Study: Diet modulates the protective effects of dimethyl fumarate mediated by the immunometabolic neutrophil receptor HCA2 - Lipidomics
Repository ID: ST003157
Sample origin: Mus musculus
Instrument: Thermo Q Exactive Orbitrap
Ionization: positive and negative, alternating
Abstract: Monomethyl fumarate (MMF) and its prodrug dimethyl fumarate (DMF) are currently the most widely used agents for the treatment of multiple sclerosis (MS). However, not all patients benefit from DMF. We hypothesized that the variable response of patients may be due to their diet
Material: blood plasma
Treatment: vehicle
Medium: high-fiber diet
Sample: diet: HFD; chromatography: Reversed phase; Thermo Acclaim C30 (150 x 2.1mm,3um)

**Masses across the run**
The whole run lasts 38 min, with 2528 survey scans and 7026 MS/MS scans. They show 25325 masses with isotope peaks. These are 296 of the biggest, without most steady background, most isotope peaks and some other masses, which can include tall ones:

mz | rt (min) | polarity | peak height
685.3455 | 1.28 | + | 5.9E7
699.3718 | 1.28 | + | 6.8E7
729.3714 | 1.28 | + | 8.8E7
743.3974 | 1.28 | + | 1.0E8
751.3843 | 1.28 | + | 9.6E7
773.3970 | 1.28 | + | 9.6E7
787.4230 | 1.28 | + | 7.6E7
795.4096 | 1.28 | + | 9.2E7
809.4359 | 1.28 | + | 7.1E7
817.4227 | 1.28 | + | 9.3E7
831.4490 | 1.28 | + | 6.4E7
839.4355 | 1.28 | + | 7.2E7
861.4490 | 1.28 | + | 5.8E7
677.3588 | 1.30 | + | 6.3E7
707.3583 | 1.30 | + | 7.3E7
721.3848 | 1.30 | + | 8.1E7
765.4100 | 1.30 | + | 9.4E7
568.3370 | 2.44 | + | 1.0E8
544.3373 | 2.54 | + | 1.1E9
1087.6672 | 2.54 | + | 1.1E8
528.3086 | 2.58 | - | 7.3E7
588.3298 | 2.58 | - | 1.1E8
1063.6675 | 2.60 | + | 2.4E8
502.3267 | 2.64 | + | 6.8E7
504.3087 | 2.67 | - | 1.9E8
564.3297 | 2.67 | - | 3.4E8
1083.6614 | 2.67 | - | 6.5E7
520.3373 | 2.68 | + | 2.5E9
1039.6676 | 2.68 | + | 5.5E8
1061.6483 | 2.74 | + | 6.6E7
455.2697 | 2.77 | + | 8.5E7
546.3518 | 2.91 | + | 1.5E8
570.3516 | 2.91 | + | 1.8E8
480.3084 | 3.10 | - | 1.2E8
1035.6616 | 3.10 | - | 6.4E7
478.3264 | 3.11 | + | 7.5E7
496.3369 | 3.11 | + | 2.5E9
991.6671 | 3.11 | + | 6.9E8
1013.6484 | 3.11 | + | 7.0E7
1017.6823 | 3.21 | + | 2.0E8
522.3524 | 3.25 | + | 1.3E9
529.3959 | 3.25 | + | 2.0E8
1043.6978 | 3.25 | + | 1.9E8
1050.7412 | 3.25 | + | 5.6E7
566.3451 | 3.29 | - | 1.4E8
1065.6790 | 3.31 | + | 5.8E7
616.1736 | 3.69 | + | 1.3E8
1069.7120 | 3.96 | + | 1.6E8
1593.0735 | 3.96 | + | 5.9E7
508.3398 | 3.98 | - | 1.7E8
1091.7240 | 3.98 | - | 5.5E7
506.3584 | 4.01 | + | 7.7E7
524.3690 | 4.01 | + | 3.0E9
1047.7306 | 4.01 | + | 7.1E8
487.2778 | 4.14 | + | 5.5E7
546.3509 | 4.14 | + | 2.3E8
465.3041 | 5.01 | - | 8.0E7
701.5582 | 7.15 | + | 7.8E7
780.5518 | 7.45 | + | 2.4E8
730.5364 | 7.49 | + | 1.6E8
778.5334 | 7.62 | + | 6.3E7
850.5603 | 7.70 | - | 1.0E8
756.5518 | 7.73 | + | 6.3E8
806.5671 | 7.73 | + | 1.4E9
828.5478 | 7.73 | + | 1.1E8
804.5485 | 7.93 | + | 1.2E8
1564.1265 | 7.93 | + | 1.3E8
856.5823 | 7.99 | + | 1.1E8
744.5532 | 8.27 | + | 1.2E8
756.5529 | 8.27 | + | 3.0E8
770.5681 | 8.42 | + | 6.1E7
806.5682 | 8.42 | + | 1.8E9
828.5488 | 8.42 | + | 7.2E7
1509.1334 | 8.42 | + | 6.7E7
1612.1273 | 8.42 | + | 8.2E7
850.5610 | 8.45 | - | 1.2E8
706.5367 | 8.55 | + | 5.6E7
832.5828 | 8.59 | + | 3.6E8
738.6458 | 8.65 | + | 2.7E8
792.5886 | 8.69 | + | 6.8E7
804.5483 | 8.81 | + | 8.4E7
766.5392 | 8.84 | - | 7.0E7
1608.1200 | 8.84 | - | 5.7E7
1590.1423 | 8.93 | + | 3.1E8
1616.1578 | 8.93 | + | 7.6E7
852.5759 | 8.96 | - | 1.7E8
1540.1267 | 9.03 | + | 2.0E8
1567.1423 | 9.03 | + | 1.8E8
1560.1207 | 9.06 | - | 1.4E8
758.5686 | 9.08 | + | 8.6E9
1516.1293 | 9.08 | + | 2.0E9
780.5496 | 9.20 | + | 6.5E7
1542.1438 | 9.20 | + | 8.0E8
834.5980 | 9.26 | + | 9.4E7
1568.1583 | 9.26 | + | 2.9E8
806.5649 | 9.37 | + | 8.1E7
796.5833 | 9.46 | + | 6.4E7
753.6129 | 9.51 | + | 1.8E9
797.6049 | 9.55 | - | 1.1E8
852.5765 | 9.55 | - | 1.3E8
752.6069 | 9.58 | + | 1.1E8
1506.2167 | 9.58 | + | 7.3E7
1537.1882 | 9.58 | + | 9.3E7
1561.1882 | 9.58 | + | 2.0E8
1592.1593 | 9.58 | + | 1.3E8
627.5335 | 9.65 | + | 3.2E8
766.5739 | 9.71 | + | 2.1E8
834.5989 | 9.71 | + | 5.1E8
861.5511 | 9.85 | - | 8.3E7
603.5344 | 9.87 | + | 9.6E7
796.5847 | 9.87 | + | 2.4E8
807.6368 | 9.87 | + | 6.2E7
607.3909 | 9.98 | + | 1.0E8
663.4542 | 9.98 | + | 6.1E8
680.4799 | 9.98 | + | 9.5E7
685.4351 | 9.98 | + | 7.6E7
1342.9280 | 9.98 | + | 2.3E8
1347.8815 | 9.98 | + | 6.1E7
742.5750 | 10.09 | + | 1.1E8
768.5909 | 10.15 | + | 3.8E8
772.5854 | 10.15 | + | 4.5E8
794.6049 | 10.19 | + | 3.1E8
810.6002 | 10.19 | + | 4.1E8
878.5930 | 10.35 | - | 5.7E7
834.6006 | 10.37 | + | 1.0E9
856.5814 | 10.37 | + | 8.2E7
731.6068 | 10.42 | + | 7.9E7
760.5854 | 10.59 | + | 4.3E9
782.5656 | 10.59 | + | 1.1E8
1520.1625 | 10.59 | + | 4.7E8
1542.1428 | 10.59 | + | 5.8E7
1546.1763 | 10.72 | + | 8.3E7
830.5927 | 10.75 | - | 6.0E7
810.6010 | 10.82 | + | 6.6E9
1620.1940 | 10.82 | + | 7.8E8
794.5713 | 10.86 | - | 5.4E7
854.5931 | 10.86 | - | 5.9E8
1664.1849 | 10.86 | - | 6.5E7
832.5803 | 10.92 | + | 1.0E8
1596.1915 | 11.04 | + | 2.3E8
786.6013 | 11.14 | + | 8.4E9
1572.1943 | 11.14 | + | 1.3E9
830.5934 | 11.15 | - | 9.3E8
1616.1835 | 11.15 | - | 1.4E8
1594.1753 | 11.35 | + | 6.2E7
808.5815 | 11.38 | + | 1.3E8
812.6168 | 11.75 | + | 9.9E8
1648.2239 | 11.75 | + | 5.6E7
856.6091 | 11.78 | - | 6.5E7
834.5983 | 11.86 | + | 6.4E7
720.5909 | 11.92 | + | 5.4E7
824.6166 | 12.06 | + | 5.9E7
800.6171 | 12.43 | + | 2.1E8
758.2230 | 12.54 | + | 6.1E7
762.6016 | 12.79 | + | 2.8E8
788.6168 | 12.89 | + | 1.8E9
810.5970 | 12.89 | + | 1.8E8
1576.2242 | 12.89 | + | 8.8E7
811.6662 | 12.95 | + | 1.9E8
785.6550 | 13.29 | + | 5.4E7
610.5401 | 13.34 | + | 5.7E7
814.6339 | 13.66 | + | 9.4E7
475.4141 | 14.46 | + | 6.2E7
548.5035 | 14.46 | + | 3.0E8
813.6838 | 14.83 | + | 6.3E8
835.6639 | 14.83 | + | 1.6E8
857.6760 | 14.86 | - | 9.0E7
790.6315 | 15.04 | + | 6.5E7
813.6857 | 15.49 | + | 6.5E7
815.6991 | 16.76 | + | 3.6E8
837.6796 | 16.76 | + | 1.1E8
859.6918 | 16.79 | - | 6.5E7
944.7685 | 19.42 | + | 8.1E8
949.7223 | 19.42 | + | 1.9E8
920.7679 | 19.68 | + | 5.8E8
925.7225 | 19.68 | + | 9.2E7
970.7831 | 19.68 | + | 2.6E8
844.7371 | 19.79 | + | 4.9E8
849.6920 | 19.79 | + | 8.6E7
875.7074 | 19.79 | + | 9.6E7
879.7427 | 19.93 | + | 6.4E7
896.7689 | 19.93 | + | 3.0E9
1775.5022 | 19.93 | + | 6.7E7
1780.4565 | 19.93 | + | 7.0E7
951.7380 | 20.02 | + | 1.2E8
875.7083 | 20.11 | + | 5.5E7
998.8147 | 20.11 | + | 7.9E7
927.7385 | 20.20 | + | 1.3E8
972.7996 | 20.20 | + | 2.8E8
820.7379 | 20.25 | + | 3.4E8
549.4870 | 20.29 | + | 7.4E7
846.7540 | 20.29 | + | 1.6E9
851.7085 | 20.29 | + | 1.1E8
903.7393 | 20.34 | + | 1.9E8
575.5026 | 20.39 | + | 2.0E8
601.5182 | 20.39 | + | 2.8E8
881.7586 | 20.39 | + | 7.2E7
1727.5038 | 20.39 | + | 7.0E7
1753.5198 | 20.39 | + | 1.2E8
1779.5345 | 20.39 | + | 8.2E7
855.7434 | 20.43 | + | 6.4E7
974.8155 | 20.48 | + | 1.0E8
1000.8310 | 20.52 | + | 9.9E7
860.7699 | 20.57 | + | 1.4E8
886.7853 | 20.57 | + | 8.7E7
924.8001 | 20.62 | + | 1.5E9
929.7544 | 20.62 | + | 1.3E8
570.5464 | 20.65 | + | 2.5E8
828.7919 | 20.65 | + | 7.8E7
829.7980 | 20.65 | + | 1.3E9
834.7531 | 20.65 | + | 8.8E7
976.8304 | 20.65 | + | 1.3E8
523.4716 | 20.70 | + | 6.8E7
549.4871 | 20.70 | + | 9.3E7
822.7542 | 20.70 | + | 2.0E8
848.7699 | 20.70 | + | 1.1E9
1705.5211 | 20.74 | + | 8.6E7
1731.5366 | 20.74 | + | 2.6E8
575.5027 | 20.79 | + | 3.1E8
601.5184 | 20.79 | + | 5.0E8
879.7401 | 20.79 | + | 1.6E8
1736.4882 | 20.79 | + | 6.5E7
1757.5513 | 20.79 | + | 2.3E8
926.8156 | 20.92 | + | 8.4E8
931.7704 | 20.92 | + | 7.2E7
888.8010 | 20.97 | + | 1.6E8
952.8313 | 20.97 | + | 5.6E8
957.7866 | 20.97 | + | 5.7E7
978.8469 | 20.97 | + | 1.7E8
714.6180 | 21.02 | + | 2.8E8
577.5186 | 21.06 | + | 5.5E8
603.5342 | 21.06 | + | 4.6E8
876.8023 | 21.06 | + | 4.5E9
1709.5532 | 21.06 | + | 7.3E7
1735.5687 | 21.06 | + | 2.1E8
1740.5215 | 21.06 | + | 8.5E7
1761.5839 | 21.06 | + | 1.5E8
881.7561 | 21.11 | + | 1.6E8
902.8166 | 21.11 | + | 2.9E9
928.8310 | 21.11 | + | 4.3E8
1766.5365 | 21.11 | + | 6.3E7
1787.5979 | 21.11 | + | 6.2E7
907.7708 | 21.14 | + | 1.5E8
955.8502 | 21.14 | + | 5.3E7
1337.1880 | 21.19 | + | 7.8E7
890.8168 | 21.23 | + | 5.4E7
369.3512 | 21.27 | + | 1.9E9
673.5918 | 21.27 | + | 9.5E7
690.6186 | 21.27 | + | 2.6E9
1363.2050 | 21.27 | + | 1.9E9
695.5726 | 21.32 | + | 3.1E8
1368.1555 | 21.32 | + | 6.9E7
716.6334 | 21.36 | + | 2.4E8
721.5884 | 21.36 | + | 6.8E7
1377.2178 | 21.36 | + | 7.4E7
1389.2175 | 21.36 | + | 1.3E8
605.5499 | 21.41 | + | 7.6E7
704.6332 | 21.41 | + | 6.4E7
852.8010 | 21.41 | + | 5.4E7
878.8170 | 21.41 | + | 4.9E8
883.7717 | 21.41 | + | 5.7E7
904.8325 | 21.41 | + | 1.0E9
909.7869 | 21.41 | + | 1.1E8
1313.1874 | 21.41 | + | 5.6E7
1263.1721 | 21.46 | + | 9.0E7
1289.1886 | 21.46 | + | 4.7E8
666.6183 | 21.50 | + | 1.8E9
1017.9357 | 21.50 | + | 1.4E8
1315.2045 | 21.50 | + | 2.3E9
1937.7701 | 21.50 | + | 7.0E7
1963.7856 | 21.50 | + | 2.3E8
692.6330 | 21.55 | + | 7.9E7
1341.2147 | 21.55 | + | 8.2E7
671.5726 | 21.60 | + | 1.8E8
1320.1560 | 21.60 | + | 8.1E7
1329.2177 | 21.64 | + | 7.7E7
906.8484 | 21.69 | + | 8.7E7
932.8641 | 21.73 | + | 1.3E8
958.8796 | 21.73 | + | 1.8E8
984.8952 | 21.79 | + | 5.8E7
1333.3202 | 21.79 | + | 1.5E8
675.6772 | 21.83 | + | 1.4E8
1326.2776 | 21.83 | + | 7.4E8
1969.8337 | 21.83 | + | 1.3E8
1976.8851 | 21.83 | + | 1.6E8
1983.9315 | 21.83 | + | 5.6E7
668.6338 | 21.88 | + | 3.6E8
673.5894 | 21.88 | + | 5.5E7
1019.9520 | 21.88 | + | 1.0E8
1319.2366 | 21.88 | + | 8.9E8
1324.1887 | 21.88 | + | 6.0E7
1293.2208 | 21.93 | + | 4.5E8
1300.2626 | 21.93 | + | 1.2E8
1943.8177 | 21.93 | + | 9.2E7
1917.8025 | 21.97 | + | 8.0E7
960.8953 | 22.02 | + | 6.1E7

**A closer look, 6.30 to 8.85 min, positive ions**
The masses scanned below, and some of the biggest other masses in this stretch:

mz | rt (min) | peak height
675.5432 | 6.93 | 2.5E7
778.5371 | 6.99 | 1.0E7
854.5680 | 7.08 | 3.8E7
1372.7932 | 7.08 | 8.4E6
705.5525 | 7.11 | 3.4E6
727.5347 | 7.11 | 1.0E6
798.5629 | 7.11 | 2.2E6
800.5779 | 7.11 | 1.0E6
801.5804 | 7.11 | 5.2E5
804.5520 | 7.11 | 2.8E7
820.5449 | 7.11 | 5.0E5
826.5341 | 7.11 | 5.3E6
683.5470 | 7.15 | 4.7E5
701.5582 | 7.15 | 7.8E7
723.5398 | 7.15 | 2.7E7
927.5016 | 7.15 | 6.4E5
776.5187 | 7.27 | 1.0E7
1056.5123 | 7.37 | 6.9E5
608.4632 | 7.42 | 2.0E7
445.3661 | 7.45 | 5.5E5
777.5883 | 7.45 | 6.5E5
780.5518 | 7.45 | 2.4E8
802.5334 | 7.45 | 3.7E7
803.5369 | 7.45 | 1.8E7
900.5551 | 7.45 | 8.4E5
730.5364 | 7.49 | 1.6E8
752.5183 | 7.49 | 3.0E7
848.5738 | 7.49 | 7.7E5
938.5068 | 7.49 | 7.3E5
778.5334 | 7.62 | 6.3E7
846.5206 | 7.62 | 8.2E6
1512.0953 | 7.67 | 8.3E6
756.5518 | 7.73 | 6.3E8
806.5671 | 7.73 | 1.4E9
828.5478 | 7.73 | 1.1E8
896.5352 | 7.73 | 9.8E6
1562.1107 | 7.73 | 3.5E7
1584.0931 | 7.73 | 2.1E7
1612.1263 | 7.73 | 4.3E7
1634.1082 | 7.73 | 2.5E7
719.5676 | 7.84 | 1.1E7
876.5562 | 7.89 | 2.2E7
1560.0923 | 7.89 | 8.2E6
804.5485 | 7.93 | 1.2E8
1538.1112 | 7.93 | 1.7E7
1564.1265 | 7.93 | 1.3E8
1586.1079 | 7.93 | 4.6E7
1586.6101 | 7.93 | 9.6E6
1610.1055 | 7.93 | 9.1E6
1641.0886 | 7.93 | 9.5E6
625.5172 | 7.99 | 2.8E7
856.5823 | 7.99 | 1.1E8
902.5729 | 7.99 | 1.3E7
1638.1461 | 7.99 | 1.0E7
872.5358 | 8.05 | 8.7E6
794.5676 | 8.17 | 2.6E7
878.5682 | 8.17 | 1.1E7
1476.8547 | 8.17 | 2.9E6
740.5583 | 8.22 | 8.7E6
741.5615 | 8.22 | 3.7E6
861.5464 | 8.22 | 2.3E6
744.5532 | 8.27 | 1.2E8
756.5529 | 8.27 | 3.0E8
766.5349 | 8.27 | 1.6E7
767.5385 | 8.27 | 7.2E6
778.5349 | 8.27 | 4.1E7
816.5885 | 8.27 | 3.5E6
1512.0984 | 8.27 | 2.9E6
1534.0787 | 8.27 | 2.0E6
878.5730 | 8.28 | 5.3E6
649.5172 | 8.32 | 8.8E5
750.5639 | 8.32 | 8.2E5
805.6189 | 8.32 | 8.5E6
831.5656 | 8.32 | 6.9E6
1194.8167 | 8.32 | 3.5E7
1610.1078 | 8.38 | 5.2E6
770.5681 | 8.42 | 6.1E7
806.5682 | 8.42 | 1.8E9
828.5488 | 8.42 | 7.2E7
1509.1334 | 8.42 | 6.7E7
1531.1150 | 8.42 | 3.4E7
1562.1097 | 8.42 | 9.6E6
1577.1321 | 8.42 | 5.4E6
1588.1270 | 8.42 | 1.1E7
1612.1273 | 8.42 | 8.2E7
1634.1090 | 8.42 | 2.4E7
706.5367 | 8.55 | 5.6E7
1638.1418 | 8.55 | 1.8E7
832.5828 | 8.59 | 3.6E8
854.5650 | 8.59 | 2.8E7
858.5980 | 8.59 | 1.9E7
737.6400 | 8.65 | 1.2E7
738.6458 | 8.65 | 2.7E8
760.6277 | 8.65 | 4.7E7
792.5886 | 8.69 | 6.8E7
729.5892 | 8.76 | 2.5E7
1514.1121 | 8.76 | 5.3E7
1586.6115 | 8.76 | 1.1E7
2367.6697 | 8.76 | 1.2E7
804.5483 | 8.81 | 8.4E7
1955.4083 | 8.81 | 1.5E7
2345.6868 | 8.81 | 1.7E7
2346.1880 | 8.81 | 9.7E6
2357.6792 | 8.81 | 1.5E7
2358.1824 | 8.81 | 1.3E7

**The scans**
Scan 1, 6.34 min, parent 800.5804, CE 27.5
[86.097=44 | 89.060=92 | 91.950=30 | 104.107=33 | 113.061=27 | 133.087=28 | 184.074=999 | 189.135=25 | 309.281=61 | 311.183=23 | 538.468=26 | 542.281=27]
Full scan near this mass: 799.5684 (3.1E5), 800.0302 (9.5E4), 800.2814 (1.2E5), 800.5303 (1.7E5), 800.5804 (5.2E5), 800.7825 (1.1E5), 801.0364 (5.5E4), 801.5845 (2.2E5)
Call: A weak lead: PC 36:3;O, C44H82NO9P, [M+H]+. (p = 0.62).
Assigned peaks:
  309.281 C20H37O2+
  184.074 C5H15NO4P+
  86.097 C5H12N+

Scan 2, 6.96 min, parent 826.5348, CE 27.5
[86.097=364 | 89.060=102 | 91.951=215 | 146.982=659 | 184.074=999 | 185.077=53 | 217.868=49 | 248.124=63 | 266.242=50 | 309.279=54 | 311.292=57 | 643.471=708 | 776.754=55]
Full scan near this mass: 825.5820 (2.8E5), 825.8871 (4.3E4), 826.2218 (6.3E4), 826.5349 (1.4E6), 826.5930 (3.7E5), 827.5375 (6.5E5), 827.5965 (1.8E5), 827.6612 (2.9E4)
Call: Ion formula probably C46H78NNaO8P+. (p = 0.87). Likely class: Glycerophospholipids.
Assigned peaks:
  146.982 C2H5NaO4P+
  86.097 C5H12N+

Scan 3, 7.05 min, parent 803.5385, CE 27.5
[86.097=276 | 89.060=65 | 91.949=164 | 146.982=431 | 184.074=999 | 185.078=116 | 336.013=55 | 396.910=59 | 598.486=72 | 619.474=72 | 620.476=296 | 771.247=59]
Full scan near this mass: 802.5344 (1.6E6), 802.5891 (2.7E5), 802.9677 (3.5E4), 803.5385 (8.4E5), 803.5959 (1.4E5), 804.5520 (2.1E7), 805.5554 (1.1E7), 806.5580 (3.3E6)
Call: A weak lead: PC 38:7;O, C46H78NO9P, [M+H-H2O]+. The selected precursor is its M+1 isotope peak. (p = 0.54)

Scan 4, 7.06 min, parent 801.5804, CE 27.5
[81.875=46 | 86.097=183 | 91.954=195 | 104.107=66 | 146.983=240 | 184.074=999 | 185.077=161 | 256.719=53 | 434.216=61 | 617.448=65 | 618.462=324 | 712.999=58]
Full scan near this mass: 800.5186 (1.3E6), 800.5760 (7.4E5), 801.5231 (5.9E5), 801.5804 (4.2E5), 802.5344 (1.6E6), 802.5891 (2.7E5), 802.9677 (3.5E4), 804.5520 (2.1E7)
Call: Ion formula probably C44H83NO9P+. (p = 0.86) Likely class: Glycerophospholipids. The selected precursor is its M+1 isotope peak. The spectrum may be mixed.

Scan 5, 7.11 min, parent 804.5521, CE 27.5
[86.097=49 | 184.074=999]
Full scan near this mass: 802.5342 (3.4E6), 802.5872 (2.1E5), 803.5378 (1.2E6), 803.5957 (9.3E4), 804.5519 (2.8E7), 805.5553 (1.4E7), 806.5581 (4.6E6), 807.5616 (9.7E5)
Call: Level 3: PC 38:7 | C46H78NO8P | [M+H]+.
Assigned peaks:
  184.074 C5H15NO4P+
  86.097 C5H12N+

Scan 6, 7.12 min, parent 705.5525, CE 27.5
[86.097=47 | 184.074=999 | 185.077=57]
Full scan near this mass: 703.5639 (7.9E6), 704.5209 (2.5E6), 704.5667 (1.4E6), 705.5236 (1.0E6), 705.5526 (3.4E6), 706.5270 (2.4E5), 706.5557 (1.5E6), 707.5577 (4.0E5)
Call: Ion C38H78N2O7P+, likely [M+H]+ of C38H77N2O7P; structure open. (p = 0.74).
Assigned peaks:
  184.074 C5H15NO4P+
  86.097 C5H12N+

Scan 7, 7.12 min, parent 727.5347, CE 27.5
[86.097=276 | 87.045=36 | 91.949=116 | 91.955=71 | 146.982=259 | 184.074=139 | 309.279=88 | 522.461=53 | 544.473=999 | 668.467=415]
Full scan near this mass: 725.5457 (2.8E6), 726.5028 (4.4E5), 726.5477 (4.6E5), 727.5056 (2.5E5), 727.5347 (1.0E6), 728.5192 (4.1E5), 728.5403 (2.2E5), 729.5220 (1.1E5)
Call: Comes out with scan 6, and the two masses fit one molecule, C38H77N2O7P, as [M+H]+ there and [M+Na]+ here. Probably SM 33:1;O3, C38H77N2O7P, as [M+Na]+. (p = 0.80).
Assigned peaks:
  668.467 C35H68NNaO7P+
  146.982 C2H5NaO4P+
  86.097 C5H12N+

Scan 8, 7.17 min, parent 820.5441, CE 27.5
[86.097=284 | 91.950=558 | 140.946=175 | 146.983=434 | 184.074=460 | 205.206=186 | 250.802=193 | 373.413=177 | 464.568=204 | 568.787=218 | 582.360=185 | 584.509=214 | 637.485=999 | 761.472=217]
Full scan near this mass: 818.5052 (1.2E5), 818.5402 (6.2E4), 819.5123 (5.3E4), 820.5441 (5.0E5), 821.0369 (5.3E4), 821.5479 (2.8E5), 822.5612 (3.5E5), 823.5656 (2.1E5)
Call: Ion C44H80NNaO9P+, likely [M+Na]+ of C44H80NO9P; structure open. (p = 0.71).
Assigned peaks:
  761.472 C41H71NaO9P+
  584.509 C38H66NO3+
  146.983 C2H5NaO4P+
  86.097 C5H12N+

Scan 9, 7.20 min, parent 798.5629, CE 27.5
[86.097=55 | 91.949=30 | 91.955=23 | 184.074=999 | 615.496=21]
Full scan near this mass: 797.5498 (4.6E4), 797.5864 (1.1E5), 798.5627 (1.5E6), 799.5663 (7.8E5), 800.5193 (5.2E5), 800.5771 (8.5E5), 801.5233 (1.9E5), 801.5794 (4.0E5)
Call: Elutes with scan 8, and together they fit one molecule, C44H80NO9P, as [M+Na]+ there and [M+H]+ here. Probably PC 36:4;O, C44H80NO9P, as [M+H]+. (p = 0.86).
Assigned peaks:
  184.074 C5H15NO4P+
  86.097 C5H12N+

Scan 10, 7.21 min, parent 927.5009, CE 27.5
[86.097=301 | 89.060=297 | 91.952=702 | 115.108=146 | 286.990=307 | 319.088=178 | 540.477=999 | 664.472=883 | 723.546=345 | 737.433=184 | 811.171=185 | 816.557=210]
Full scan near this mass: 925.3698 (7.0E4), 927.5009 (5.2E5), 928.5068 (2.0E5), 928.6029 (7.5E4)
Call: Fragments with one fitting formula: 89.060 C4H9O2+, 86.097 C5H12N+. Often a marker: 89.060 (polyethylene glycol unit), 86.097 (leucine or isoleucine immonium); isomers are possible.

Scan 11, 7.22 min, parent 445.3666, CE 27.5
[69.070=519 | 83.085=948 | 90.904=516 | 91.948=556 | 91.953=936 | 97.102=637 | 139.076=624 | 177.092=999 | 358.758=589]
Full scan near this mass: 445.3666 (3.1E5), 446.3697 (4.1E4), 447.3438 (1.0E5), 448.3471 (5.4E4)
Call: Ion formula probably C29H49O3+. The call may need more than this one scan. (p = 0.82).
Candidates for C29H48O3 [M+H]+, with the chance of each:
  Cc1c(C)c2c(c(C)c1O)CC(=O)C(C)(CCCC(C)CCCC(C)CCCC(C)C)O2 (0.07)
  Cc1c(C)c2c(c(C)c1O)CCC(C)(CCCC(C)CCCC(C)CCCC1(C)CO1)O2 (in silico) (0.05)
  other (0.88)
Assigned peaks:
  177.092 C11H13O2+
  139.076 C8H11O2+
  97.102 C7H13+
  83.085 C6H11+
  69.070 C5H9+

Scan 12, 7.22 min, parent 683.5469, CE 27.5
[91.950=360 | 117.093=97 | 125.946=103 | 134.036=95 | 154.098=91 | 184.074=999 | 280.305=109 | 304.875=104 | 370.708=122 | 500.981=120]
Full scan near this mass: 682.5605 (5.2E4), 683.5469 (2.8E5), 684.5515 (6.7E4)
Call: A weak lead: SM 34:2;O2, C39H77N2O6P, [M+H-H2O]+. (p = 0.67).
Assigned peaks:
  184.074 C5H15NO4P+

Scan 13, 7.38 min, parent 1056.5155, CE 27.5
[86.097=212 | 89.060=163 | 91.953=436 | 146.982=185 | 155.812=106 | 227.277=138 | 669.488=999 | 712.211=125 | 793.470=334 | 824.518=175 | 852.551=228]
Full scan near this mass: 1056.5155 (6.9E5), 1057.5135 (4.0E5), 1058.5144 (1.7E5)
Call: Fragments with one fitting formula: 89.060 C4H9O2+, 86.097 C5H12N+. Often a marker: 89.060 (polyethylene glycol unit), 86.097 (leucine or isoleucine immonium); isomers are possible.

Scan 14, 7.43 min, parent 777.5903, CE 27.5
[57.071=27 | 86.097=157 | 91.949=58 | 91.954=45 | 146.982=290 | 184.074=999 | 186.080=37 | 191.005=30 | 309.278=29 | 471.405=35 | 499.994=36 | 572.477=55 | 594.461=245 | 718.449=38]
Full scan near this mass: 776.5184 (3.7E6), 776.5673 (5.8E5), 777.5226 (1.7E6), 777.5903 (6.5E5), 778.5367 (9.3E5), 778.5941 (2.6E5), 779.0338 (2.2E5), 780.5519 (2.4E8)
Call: Ion C45H82N2O6P+, likely [M+H]+ of C45H81N2O6P; structure open. (p = 0.76) The spectrum may be mixed.
Assigned peaks:
  184.074 C5H15NO4P+
  86.097 C5H12N+

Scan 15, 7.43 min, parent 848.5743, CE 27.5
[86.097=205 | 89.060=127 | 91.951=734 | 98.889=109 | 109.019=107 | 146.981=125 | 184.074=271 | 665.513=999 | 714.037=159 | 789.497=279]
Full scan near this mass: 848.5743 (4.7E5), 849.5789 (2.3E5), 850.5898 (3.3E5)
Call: Fragments with one fitting formula: 89.060 C4H9O2+, 86.097 C5H12N+.

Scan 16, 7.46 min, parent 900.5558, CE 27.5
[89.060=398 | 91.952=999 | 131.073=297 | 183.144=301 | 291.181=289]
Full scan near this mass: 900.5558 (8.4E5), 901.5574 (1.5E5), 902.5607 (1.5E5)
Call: Ion formula probably C47H83NO13P+. This ion alone may not settle the call. Much of the strong signal is not assigned to this ion.

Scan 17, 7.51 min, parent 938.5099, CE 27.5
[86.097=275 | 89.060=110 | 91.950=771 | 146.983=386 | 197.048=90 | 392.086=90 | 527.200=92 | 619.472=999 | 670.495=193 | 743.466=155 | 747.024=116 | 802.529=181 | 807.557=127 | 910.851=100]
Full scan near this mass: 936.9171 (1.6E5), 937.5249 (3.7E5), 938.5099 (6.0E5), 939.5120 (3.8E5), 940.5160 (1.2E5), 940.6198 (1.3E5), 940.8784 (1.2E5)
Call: Fragments with one fitting formula: 89.060 C4H9O2+, 86.097 C5H12N+. Often a marker: 86.097 (leucine or isoleucine immonium); isomers are possible.

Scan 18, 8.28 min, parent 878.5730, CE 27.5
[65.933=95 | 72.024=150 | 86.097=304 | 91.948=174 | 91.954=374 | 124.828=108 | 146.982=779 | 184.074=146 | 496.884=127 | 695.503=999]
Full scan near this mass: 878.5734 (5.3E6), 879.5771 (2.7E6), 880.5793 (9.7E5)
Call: Ion C50H82NNaO8P+, likely [M+Na]+ of C50H82NO8P; structure open. (p = 0.79).
Assigned peaks:
  146.982 C2H5NaO4P+
  86.097 C5H12N+

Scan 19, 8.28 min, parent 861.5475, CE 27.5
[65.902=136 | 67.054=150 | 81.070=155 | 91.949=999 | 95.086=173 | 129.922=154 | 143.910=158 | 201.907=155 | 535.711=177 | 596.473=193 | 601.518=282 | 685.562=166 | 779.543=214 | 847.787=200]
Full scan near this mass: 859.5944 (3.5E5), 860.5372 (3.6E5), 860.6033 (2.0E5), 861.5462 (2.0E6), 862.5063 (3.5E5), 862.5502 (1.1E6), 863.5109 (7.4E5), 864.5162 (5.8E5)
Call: Ion formula probably C45H82O13P+. Much of the strong signal is not assigned to this ion.

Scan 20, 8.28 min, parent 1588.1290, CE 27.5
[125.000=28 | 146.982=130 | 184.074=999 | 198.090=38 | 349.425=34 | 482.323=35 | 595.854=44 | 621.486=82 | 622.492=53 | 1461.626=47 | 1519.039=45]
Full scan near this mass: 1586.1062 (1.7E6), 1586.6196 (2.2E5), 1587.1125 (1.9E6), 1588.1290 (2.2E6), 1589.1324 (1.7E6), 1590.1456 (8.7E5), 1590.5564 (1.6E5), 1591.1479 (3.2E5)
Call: Ion formula probably C90H161N2O16P2+.
Assigned peaks:
  184.074 C5H15NO4P+

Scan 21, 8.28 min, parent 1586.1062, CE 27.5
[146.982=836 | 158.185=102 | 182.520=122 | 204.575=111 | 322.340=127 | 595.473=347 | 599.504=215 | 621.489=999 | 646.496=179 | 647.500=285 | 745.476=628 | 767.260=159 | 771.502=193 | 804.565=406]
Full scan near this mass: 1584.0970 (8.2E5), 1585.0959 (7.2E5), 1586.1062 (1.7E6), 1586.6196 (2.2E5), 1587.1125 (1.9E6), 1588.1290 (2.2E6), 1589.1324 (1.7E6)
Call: Ion formula probably C88H160N2NaO16P2+. This ion alone may not settle the call. Much of the strong signal is not assigned to this ion.

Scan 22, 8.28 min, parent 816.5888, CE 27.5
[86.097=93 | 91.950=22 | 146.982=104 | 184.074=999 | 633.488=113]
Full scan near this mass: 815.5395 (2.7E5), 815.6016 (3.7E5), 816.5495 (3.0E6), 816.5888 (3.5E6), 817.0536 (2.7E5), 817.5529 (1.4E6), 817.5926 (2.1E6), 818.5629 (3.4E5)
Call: Ion formula probably C46H84NNaO7P+. (p = 0.57). Likely class: Glycerophospholipids.
Assigned peaks:
  146.982 C2H5NaO4P+
  86.097 C5H12N+

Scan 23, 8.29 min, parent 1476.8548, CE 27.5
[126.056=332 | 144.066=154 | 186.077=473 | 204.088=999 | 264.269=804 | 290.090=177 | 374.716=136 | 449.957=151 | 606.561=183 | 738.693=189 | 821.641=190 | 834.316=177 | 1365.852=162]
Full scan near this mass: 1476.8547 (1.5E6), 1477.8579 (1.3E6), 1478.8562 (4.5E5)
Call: Ion C73H126N3O27+, likely [M+H]+ of C73H125N3O27; structure open. (p = 0.81).
Assigned peaks:
  264.269 C18H34N+
  204.088 C8H14NO5+
  186.077 C8H12NO4+
  144.066 C6H10NO3+
  126.056 C6H8NO2+

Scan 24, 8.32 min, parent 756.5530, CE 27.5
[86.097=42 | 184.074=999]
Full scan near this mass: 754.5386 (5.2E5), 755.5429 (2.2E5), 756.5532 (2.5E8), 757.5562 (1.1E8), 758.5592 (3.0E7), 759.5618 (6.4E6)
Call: Ion C42H79NO8P+, likely [M+H]+ of C42H78NO8P; structure open. (p = 0.93).
Assigned peaks:
  184.074 C5H15NO4P+
  86.097 C5H12N+

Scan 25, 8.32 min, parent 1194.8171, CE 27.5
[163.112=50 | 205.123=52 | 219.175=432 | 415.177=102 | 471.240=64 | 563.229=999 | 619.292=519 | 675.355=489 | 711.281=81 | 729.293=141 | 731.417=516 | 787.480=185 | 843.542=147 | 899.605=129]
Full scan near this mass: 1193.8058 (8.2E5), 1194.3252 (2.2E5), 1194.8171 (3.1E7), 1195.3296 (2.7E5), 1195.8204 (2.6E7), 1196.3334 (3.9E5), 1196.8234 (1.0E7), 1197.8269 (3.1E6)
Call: Ion formula probably C73H112NO12+. (p = 0.35).
Assigned peaks:
  899.605 C56H83O9+
  843.542 C52H75O9+
  787.480 C48H67O9+
  731.417 C44H59O9+
  729.293 C41H45O12+
  675.355 C40H51O9+
  471.240 C27H35O7+
  415.177 C23H27O7+
  219.175 C15H23O+
  205.123 C13H17O2+
  163.112 C11H15O+

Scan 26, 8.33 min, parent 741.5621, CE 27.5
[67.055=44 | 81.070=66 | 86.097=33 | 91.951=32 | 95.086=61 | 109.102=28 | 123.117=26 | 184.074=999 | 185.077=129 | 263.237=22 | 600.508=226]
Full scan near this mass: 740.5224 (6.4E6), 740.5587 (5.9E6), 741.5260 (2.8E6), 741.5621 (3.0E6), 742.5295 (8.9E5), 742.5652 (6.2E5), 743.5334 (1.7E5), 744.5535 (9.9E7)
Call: Probably PC O-34:4, C42H78NO7P, as [M+H]+. The selected precursor is its M+1 isotope peak. (p = 0.80)

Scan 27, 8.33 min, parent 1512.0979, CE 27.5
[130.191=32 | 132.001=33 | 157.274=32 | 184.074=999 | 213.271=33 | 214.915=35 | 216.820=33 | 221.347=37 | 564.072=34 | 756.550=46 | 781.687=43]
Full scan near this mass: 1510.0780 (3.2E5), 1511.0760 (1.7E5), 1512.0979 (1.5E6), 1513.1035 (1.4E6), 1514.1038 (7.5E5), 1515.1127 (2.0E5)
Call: Appears at about the same time as scan 24, and together they fit one molecule, C42H78NO8P, as [M+H]+ there and [2M+H]+ here. Probably PC 34:3, C42H78NO8P, as [2M+H]+. This ion alone may not settle the call. (p = 0.87).
Assigned peaks:
  184.074 C5H15NO4P+

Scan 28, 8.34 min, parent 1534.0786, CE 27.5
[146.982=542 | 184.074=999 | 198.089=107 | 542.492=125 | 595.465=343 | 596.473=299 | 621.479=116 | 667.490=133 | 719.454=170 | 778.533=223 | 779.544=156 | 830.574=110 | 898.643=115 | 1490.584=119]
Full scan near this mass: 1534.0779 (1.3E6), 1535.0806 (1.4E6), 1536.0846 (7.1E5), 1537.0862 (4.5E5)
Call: Elutes with scan 27, and together they fit one molecule, C42H78NO8P, as [2M+H]+ there and [2M+Na]+ here. The ion is then C84H156N2NaO16P2+.

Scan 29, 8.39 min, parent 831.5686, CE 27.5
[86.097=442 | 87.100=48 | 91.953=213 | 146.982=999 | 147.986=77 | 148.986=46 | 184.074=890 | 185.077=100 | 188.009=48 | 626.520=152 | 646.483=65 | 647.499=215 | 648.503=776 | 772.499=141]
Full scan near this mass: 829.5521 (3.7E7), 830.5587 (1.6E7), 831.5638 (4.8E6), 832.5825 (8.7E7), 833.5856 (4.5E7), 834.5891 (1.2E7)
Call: Mass differences fit C3H9N to 772.499. Fragments with one fitting formula: 86.097 C5H12N+.

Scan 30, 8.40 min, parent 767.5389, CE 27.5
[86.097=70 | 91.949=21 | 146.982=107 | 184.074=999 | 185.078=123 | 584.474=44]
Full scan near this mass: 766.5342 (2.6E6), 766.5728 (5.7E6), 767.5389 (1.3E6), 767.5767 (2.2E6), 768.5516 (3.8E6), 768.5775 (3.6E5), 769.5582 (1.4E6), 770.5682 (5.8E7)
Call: The ion is C41H78NNaO8P+. (p = 0.93) Likely class: Glycerophospholipids. The selected precursor is its M+1 isotope peak. The spectrum may be mixed.

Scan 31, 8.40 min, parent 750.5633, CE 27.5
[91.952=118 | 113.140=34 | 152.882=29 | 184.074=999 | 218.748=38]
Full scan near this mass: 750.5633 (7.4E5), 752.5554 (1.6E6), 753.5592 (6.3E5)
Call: A weak lead: PS O-34:0, C40H80NO9P, [M+H]+. (p = 0.53).
Assigned peaks:
  184.074 C5H15NO4P+

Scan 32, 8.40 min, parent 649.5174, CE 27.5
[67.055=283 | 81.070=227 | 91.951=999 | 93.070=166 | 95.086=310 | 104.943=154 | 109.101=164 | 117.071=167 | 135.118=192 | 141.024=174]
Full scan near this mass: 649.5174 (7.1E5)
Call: The ion is C43H69O4+. (p = 0.94). Likely class: Glycerolipids. This scan alone may not settle the call.
Assigned peaks:
  135.118 C10H15+
  117.071 C9H9+
  109.101 C8H13+
  95.086 C7H11+
  93.070 C7H9+
  81.070 C6H9+
  67.055 C5H7+

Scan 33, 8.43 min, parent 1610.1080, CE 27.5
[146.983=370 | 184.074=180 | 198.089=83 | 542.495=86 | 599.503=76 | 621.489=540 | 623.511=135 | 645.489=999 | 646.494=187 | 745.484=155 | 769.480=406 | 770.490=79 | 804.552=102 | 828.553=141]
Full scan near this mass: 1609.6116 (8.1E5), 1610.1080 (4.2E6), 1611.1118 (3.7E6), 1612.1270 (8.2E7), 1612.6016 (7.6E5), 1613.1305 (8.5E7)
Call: The ion is C90H160N2NaO16P2+. This ion alone may not settle the call. Much of the strong signal is not assigned to this ion.

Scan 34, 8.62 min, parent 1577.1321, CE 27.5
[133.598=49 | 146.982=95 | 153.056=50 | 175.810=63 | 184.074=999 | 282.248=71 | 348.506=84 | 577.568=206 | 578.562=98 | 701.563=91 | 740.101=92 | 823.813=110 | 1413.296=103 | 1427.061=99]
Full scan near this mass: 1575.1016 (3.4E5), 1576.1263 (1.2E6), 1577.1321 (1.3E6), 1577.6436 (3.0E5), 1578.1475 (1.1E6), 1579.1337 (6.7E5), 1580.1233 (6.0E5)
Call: Probably PC 36:5, C44H78NO8P, as [2M+NH4]+. This ion alone may not settle the call. (p = 0.89).
Assigned peaks:
  184.074 C5H15NO4P+
  153.056 C8H9O3+

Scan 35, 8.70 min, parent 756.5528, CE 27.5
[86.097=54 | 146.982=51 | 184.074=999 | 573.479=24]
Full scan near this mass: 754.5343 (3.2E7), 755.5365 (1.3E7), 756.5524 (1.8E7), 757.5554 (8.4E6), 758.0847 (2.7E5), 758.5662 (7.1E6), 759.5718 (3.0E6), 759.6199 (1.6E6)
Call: This mass peaks at the same time as that of scan 27, and the two masses fit one molecule, C42H78NO8P, as [2M+H]+ there and [M+H]+ here. The ion is then C42H79NO8P+.
Assigned peaks:
  184.074 C5H15NO4P+
  86.097 C5H12N+

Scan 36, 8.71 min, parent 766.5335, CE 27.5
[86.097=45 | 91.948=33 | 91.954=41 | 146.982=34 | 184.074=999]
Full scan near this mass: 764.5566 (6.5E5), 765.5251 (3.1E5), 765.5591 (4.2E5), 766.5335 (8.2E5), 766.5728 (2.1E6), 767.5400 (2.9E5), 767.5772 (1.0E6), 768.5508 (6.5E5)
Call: Ion formula probably C41H78NNaO8P+. This ion alone may not settle the call. (p = 0.81) The spectrum may be mixed.
Assigned peaks:
  86.097 C5H12N+

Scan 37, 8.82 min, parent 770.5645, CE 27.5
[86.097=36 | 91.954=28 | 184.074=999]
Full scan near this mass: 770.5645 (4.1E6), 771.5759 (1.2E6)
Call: The ion is C43H81NO8P+. (p = 0.99). Likely class: Glycerophospholipids.
Assigned peaks:
  184.074 C5H15NO4P+

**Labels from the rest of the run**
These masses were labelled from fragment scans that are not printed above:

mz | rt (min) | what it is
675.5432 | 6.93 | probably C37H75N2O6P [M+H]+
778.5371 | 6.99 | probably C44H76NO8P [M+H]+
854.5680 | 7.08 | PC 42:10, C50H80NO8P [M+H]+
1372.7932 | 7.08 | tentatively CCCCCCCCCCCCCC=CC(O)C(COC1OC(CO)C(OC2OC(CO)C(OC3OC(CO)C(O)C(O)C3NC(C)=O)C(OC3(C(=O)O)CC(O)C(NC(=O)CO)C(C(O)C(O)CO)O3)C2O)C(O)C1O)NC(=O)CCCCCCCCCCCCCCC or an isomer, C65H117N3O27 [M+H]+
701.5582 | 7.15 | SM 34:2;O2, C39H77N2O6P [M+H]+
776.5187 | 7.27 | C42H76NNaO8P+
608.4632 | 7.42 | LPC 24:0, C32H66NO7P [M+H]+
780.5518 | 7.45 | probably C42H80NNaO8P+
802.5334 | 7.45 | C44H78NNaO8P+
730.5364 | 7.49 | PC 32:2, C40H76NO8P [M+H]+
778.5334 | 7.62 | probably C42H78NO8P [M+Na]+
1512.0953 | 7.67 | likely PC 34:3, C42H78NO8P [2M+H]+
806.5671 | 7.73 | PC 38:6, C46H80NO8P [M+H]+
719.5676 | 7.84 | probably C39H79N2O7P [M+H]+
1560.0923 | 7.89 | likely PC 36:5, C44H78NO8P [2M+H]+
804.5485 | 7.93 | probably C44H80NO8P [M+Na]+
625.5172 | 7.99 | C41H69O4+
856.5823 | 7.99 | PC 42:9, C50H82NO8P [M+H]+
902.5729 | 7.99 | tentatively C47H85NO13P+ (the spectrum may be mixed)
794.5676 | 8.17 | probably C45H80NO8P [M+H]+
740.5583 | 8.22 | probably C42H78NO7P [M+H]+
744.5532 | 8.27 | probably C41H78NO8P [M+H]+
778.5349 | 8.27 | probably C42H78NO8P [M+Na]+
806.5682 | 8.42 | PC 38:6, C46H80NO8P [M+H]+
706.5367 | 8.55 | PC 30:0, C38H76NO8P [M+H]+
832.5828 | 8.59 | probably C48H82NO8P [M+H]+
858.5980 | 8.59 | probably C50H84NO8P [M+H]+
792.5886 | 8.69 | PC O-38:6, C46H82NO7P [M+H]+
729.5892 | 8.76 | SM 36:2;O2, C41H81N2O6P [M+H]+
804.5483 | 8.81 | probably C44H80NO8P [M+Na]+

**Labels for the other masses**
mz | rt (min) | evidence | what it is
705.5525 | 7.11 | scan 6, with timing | probably [M+H]+ of the molecule that gives 727.5347 (likely SM 33:1;O3)
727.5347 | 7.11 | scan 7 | likely SM 33:1;O3, C38H77N2O7P [M+Na]+
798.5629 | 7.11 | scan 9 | likely PC 36:4;O, C44H80NO9P [M+H]+
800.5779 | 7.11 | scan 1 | tentatively PC 36:3;O, C44H82NO9P [M+H]+
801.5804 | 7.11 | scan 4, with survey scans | probably an isotope peak of 800.5779
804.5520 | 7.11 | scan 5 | PC 38:7, C46H78NO8P [M+H]+
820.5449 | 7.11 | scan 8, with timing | probably [M+Na]+ of the molecule that gives 798.5629 (likely PC 36:4;O)
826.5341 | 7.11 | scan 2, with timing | probably [M+Na]+ of the molecule that gives 804.5520 (PC 38:7)
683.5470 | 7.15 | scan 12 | tentatively SM 34:2;O2, C39H77N2O6P [M+H-H2O]+
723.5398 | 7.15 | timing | probably [M+Na]+ of the molecule that gives 701.5582 (SM 34:2;O2)
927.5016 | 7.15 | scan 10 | not assigned
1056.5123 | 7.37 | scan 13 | not assigned
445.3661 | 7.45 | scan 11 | tentatively C29H49O3+
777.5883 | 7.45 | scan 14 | probably C45H81N2O6P [M+H]+ (the spectrum may be mixed)
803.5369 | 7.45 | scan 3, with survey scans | probably an isotope peak of 802.5334
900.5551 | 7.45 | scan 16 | tentatively C47H83NO13P+ (the spectrum may be mixed)
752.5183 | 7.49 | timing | probably [M+Na]+ of the molecule that gives 730.5364 (PC 32:2)
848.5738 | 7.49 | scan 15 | not assigned
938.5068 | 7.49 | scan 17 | not assigned
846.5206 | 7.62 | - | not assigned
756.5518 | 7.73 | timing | probably [M+H]+ of the molecule that gives 1512.0953 (likely PC 34:3)
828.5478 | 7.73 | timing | probably [M+Na]+ of the molecule that gives 806.5671 (PC 38:6)
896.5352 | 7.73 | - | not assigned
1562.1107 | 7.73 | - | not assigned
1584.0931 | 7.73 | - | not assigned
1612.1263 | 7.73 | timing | probably [2M+H]+ of the molecule that gives 806.5671 (PC 38:6)
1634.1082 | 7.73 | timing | probably [2M+Na]+ of the molecule that gives 806.5671 (PC 38:6)
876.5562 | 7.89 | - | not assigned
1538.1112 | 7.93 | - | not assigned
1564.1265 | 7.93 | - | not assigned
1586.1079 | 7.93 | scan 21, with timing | probably [2M+Na]+ of the molecule that gives 804.5485 (C44H80NO8P)
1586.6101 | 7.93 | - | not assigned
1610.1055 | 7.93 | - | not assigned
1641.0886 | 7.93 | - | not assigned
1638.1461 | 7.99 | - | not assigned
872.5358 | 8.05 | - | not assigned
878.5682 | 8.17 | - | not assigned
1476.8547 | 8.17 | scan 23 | probably C73H125N3O27 [M+H]+
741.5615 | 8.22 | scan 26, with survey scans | probably an isotope peak of 740.5583
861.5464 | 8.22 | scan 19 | tentatively C45H82O13P+ (the spectrum may be mixed)
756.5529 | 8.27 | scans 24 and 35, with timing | probably [M+H]+ of the molecule that gives 1512.0984 (likely PC 34:3)
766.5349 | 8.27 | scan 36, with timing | probably [M+Na]+ of the molecule that gives 744.5532 (C41H78NO8P)
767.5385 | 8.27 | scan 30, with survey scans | probably an isotope peak of 766.5349
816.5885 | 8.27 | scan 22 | tentatively C46H84NNaO7P+
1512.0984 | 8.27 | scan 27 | likely PC 34:3, C42H78NO8P [2M+H]+
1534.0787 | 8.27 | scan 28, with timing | probably [2M+Na]+ of the molecule that gives 1512.0984 (likely PC 34:3)
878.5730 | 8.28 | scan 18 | probably C50H82NO8P [M+Na]+
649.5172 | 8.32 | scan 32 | probably C43H69O4+
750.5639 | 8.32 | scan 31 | tentatively PS O-34:0, C40H80NO9P [M+H]+
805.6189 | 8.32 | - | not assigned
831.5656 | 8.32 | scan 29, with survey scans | probably an isotope peak of 828.5488
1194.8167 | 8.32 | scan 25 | tentatively C73H112NO12+
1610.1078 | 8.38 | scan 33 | probably C90H160N2NaO16P2+ (the spectrum may be mixed)
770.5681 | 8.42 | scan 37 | C43H81NO8P+
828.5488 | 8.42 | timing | probably [M+Na]+ of the molecule that gives 806.5682 (PC 38:6)
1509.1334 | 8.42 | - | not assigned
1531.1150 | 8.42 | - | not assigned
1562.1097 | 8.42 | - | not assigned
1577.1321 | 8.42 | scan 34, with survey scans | probably an isotope peak of 1576.1271, and not the ion that its scan alone suggests
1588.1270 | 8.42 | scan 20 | tentatively C90H161N2O16P2+
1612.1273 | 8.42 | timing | probably [2M+H]+ of the molecule that gives 806.5682 (PC 38:6)
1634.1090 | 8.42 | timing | probably [2M+Na]+ of the molecule that gives 806.5682 (PC 38:6)
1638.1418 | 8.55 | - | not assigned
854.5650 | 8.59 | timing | probably [M+Na]+ of the molecule that gives 832.5828 (C48H82NO8P)
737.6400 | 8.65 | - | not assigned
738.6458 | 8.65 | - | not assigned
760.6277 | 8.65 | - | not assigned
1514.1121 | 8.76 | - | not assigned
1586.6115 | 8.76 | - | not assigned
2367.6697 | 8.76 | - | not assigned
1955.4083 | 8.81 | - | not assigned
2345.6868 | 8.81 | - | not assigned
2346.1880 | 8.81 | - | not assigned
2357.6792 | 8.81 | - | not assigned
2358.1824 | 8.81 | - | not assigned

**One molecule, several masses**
- At 7.11 min, 2 masses probably come from one molecule, PC 38:7 (C46H78NO8P): 804.5520 [M+H]+ and 826.5341 [M+Na]+.
- At 7.11 min, 2 masses probably come from one molecule, likely PC 36:4;O (C44H80NO9P): 798.5629 [M+H]+ and 820.5449 [M+Na]+.
- At 7.11 min, 2 masses probably come from one molecule, likely SM 33:1;O3 (C38H77N2O7P): 727.5347 [M+Na]+ and 705.5525 [M+H]+.
- At 7.15 min, 2 masses probably come from one molecule, SM 34:2;O2 (C39H77N2O6P): 701.5582 [M+H]+ and 723.5398 [M+Na]+.
- At 7.49 min, 2 masses probably come from one molecule, PC 32:2 (C40H76NO8P): 730.5364 [M+H]+ and 752.5183 [M+Na]+.
- At 7.67 min, 2 masses probably come from one molecule, likely PC 34:3 (C42H78NO8P): 1512.0953 [2M+H]+ and 756.5518 [M+H]+.
- At 7.73 min, 4 masses probably come from one molecule, PC 38:6 (C46H80NO8P): 806.5671 [M+H]+, 828.5478 [M+Na]+, 1612.1263 [2M+H]+ and 1634.1082 [2M+Na]+.
- At 7.93 min, 2 masses probably come from one molecule, C44H80NO8P: 804.5485 [M+Na]+ and 1586.1079 [2M+Na]+.
- At 8.27 min, 3 masses probably come from one molecule, likely PC 34:3 (C42H78NO8P): 1512.0984 [2M+H]+, 756.5529 [M+H]+ and 1534.0787 [2M+Na]+.
- At 8.27 min, 2 masses probably come from one molecule, C41H78NO8P: 744.5532 [M+H]+ and 766.5349 [M+Na]+.
- At 8.42 min, 4 masses probably come from one molecule, PC 38:6 (C46H80NO8P): 806.5682 [M+H]+, 828.5488 [M+Na]+, 1612.1273 [2M+H]+ and 1634.1090 [2M+Na]+.
- At 8.59 min, 2 masses probably come from one molecule, C48H82NO8P: 832.5828 [M+H]+ and 854.5650 [M+Na]+.